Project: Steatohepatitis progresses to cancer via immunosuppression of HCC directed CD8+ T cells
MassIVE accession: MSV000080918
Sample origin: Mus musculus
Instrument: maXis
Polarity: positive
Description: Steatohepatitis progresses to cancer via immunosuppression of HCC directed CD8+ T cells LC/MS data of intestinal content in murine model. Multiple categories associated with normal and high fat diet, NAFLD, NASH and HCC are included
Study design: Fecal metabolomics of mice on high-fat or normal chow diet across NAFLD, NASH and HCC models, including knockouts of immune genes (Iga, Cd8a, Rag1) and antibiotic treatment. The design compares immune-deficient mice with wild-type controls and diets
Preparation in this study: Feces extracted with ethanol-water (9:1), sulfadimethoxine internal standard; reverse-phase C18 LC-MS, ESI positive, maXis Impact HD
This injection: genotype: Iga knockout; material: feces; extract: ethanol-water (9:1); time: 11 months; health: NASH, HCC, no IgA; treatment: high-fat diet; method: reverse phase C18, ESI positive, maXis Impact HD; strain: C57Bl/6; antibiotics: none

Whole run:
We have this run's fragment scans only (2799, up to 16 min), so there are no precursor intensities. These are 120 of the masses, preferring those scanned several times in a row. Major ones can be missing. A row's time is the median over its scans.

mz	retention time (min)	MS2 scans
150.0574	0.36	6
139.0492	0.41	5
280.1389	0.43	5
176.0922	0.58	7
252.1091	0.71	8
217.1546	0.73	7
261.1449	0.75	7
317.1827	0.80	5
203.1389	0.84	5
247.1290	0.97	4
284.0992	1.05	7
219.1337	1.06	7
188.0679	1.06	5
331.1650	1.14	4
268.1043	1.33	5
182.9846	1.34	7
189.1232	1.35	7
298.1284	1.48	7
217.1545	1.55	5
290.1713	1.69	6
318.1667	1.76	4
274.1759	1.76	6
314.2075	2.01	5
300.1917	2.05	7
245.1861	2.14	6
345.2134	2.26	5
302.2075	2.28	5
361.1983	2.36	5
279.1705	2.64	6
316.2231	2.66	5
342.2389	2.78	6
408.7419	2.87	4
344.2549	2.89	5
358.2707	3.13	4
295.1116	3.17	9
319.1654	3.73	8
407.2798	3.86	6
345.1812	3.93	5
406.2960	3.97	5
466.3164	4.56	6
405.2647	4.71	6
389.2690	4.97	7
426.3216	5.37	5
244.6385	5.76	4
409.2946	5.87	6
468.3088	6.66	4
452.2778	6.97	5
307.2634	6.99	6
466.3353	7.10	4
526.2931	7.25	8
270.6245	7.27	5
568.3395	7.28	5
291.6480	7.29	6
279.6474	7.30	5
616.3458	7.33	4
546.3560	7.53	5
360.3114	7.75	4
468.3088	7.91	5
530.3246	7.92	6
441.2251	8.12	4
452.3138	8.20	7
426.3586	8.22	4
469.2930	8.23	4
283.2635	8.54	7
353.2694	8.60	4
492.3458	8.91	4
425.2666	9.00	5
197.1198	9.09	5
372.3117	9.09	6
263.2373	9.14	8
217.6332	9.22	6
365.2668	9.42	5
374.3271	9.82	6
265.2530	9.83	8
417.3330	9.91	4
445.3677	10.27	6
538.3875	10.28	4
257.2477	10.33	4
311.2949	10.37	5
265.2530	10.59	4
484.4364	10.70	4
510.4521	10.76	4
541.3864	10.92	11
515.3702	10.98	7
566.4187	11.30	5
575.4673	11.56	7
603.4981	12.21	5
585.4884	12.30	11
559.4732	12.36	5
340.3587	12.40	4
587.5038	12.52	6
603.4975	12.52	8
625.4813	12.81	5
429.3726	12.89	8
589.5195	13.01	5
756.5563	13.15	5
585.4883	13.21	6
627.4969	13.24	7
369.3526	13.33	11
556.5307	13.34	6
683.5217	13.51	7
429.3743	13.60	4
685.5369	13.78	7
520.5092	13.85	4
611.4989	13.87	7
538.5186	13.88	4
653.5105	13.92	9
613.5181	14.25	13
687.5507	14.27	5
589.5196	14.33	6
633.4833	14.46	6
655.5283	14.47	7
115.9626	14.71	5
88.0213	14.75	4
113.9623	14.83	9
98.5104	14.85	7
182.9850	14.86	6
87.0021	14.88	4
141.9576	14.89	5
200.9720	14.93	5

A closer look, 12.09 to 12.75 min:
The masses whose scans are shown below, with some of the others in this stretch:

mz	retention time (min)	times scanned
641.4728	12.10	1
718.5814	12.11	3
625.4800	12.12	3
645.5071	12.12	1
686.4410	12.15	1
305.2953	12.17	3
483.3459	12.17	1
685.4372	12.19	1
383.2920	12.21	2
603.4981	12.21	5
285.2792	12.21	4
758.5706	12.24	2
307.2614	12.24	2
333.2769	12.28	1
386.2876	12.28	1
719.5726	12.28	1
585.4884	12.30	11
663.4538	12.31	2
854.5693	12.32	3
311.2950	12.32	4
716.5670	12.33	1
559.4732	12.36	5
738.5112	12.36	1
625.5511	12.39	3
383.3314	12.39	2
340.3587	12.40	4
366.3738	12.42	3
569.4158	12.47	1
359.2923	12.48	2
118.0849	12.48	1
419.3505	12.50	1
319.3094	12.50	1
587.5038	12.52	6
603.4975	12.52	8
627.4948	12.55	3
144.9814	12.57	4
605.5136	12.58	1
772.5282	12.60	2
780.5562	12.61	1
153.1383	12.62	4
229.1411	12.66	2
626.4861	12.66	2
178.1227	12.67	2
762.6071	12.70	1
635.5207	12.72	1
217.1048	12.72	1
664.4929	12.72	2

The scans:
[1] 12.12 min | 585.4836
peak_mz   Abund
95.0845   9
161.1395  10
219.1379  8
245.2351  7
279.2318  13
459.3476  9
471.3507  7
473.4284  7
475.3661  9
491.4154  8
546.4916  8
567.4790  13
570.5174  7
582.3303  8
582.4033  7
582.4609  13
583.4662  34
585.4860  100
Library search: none. No confident formula. Fragments with one fitting formula: 161.1395 C6H17N4O+, 95.0845 C7H11+.

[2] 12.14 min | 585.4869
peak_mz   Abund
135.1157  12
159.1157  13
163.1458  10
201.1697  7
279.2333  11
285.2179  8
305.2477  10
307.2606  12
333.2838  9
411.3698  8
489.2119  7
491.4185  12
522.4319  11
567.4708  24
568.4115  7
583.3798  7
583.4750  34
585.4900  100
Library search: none. No confident formula. Fragments with one fitting formula: 159.1157 C12H15+, 135.1157 C10H15+.

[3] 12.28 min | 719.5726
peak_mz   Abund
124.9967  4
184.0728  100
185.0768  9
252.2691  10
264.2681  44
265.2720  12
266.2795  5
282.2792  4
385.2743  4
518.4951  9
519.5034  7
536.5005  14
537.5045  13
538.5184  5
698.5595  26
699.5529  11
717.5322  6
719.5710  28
A weak lead: SM 34:1;O3, C39H79N2O7P, [M+H]+. This scan alone may not settle the call.
Peak assignments:
- 719.5710 C39H80N2O7P+ (precursor)
- 538.5184 C34H68NO3+
- 536.5005 C34H66NO3+
- 282.2792 C18H36NO+
- 264.2681 C18H34N+
- 184.0728 C5H15NO4P+

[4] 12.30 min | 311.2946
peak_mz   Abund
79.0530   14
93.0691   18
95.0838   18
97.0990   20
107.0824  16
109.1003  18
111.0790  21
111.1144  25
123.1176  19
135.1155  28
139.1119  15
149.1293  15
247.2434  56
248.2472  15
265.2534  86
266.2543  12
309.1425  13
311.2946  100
Composition C20H39O2+; not identified further. This scan alone may not settle the call.

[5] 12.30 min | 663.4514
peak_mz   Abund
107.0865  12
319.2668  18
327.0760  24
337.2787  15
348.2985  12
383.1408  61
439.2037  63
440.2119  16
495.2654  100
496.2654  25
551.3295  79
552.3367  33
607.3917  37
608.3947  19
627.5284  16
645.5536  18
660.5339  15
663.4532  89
C42H63O4P, [M+H]+: Tris(2,4-di-tert-butylphenyl)phosphate or an isomer (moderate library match). CC(C)(C)c1ccc(OP(=O)(Oc2ccc(C(C)(C)C)cc2C(C)(C)C)Oc2ccc(C(C)(C)C)cc2C(C)(C)C)c(C(C)(C)C)c1. Belongs to Organic phosphoric acids and derivatives.
Peak assignments:
- 663.4532 C42H64O4P+ (precursor)
- 608.3947 C38H57O4P+•
- 607.3917 C38H56O4P+ (C4H8 lost)
- 552.3367 C34H49O4P+•
- 551.3295 C34H48O4P+
- 495.2654 C30H40O4P+
- 440.2119 C26H33O4P+•
- 439.2037 C26H32O4P+
- 383.1408 C22H24O4P+
- 327.0760 C18H16O4P+

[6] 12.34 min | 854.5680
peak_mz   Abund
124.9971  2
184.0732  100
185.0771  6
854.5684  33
Level 3: PC 42:10 | C50H80NO8P | [M+H]+.
Peak assignments:
- 854.5684 C50H81NO8P+ (precursor)
- 184.0732 C5H15NO4P+

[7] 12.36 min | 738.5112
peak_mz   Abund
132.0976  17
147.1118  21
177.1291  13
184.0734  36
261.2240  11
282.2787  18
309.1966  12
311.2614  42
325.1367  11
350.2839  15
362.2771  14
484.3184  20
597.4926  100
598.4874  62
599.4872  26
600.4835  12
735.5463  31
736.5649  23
Tentative composition C41H73NO8P+. This scan alone may not settle the call.

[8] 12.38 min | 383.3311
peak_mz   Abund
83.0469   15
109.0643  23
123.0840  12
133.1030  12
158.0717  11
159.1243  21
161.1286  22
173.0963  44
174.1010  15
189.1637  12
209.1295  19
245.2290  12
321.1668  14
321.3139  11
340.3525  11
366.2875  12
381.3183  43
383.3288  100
Tentative composition C27H43O+.

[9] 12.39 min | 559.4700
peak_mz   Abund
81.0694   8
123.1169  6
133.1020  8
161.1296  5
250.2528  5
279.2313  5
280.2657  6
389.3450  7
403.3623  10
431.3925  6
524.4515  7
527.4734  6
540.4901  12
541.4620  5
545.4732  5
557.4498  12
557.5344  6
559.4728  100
Tentative composition C36H63O4+. This scan alone may not settle the call.

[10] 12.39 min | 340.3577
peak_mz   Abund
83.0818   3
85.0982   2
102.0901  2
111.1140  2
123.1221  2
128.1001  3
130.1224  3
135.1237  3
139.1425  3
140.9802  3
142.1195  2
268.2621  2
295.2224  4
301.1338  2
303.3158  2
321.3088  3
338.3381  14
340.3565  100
Tentative composition C22H46NO+. This scan alone may not settle the call.

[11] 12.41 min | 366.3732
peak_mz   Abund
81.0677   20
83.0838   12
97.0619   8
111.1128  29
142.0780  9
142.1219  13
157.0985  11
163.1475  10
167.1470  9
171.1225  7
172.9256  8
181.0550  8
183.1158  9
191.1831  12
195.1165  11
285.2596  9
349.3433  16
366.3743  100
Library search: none. No confident formula. Fragments with one fitting formula: 163.1475 C12H19+.

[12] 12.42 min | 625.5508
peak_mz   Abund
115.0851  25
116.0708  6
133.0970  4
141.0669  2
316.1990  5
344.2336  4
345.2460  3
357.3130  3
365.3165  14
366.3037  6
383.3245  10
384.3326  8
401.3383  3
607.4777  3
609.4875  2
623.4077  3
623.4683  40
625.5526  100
Composition C37H73N2O5+; not identified further.

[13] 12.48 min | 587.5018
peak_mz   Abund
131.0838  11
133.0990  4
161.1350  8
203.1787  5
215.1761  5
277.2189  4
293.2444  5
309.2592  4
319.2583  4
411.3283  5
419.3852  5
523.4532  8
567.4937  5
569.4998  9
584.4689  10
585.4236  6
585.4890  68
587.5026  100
Tentative composition C38H67O4+. This scan alone may not settle the call.

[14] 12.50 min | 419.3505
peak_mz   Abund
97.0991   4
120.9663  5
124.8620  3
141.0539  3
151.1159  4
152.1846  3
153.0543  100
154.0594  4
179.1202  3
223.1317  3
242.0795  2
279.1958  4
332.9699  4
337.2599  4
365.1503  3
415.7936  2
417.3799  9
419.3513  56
Tentative composition C27H47O3+. This scan alone may not settle the call.
Peak assignments:
- 419.3513 C27H47O3+ (precursor)
- 279.1958 C17H27O3+
- 153.0543 C8H9O3+

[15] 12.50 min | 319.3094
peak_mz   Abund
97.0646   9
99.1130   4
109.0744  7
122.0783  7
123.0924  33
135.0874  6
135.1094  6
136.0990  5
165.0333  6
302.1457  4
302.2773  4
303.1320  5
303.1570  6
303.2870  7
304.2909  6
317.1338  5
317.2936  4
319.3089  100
Tentative composition C21H39N2+. This scan alone may not settle the call.

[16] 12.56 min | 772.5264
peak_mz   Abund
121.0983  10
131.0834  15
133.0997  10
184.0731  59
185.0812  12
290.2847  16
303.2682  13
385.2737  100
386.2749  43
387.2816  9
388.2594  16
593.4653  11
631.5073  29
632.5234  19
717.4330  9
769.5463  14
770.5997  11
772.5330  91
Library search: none. No confident formula. Neutral losses: C2H8NO4P to 631.5073.

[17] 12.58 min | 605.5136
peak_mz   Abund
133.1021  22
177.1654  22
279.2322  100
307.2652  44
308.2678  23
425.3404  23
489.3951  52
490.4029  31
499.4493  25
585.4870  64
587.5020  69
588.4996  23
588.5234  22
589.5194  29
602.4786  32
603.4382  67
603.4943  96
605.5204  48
Tentative composition C38H69O5+.

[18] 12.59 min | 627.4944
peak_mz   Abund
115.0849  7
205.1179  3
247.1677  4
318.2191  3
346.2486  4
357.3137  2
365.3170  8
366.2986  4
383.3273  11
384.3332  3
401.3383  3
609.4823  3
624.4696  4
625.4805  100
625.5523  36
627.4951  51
Tentative composition C38H68NaO5+. This ion alone may not settle the call.

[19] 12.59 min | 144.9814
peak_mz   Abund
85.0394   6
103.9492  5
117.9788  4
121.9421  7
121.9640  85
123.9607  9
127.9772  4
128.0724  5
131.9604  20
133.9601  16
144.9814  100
Likely inorganic or metal-containing ion.

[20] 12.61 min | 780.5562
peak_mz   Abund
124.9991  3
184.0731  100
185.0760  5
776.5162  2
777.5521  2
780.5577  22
[M+H]+ of PC 36:5, C44H78NO8P (rule-based lipid annotation).
Peak assignments:
- 780.5577 C44H79NO8P+ (precursor)
- 184.0731 C5H15NO4P+

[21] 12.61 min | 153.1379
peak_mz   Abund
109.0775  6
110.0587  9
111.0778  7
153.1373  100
Tentative composition C9H17N2+. This scan alone may not settle the call.

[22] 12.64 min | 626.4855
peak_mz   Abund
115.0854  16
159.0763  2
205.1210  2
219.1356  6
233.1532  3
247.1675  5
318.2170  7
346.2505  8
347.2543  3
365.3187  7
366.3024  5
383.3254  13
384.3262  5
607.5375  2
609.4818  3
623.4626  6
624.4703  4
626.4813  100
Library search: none. No confident formula. Fragments with one fitting formula: 115.0854 C5H11N2O+.

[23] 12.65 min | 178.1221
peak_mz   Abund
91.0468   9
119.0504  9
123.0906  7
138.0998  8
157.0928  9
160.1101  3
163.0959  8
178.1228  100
Composition C11H16NO+; not identified further. This scan alone may not settle the call.

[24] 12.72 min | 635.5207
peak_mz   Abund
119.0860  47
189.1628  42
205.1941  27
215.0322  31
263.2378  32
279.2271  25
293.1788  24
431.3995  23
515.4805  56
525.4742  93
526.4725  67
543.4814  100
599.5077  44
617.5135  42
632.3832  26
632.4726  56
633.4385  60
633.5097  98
Composition C39H71O6+; not identified further. This scan alone may not settle the call.

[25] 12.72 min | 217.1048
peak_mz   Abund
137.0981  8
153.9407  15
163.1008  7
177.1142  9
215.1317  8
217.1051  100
Likely inorganic or metal-containing ion. This scan alone may not settle the call.

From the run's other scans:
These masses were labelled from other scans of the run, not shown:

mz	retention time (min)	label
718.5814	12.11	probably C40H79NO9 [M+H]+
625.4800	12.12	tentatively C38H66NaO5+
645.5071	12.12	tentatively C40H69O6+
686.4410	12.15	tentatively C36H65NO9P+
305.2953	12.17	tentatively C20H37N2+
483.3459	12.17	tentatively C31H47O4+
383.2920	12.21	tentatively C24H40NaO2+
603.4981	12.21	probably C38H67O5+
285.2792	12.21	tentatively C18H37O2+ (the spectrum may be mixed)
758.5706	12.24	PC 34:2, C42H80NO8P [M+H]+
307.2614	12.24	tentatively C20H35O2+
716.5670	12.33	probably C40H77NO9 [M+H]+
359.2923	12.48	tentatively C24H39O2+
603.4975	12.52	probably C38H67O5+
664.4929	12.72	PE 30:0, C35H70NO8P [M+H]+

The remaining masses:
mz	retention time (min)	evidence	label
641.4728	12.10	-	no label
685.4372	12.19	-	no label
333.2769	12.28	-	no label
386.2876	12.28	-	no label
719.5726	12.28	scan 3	tentatively SM 34:1;O3, C39H79N2O7P [M+H]+
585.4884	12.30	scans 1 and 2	no label
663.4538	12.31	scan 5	tentatively Tris(2,4-di-tert-butylphenyl)phosphate or an isomer, C42H63O4P [M+H]+, usually a lab contaminant
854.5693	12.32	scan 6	PC 42:10, C50H80NO8P [M+H]+
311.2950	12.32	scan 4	probably C20H39O2+
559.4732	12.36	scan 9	tentatively C36H63O4+
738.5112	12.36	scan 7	tentatively C41H73NO8P+
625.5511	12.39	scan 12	probably C37H73N2O5+
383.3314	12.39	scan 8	tentatively C27H43O+
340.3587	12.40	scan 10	tentatively C22H46NO+
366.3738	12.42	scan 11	no label
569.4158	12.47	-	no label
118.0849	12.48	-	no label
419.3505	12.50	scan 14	tentatively C27H47O3+
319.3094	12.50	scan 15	tentatively C21H39N2+
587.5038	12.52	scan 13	tentatively C38H67O4+
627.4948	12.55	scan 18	tentatively C38H68NaO5+
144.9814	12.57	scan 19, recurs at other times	probably an inorganic or metal-containing ion (perhaps background, or a peak's tail)
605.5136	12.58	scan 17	tentatively C38H69O5+
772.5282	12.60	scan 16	no label
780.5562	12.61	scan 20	PC 36:5, C44H78NO8P [M+H]+
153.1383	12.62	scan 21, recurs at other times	tentatively C9H17N2+ (perhaps background, or a peak's tail)
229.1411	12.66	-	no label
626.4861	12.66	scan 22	no label
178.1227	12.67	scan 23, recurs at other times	probably C11H16NO+ (perhaps background, or a peak's tail)
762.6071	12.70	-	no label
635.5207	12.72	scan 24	probably C39H71O6+
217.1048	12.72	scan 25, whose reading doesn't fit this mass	no label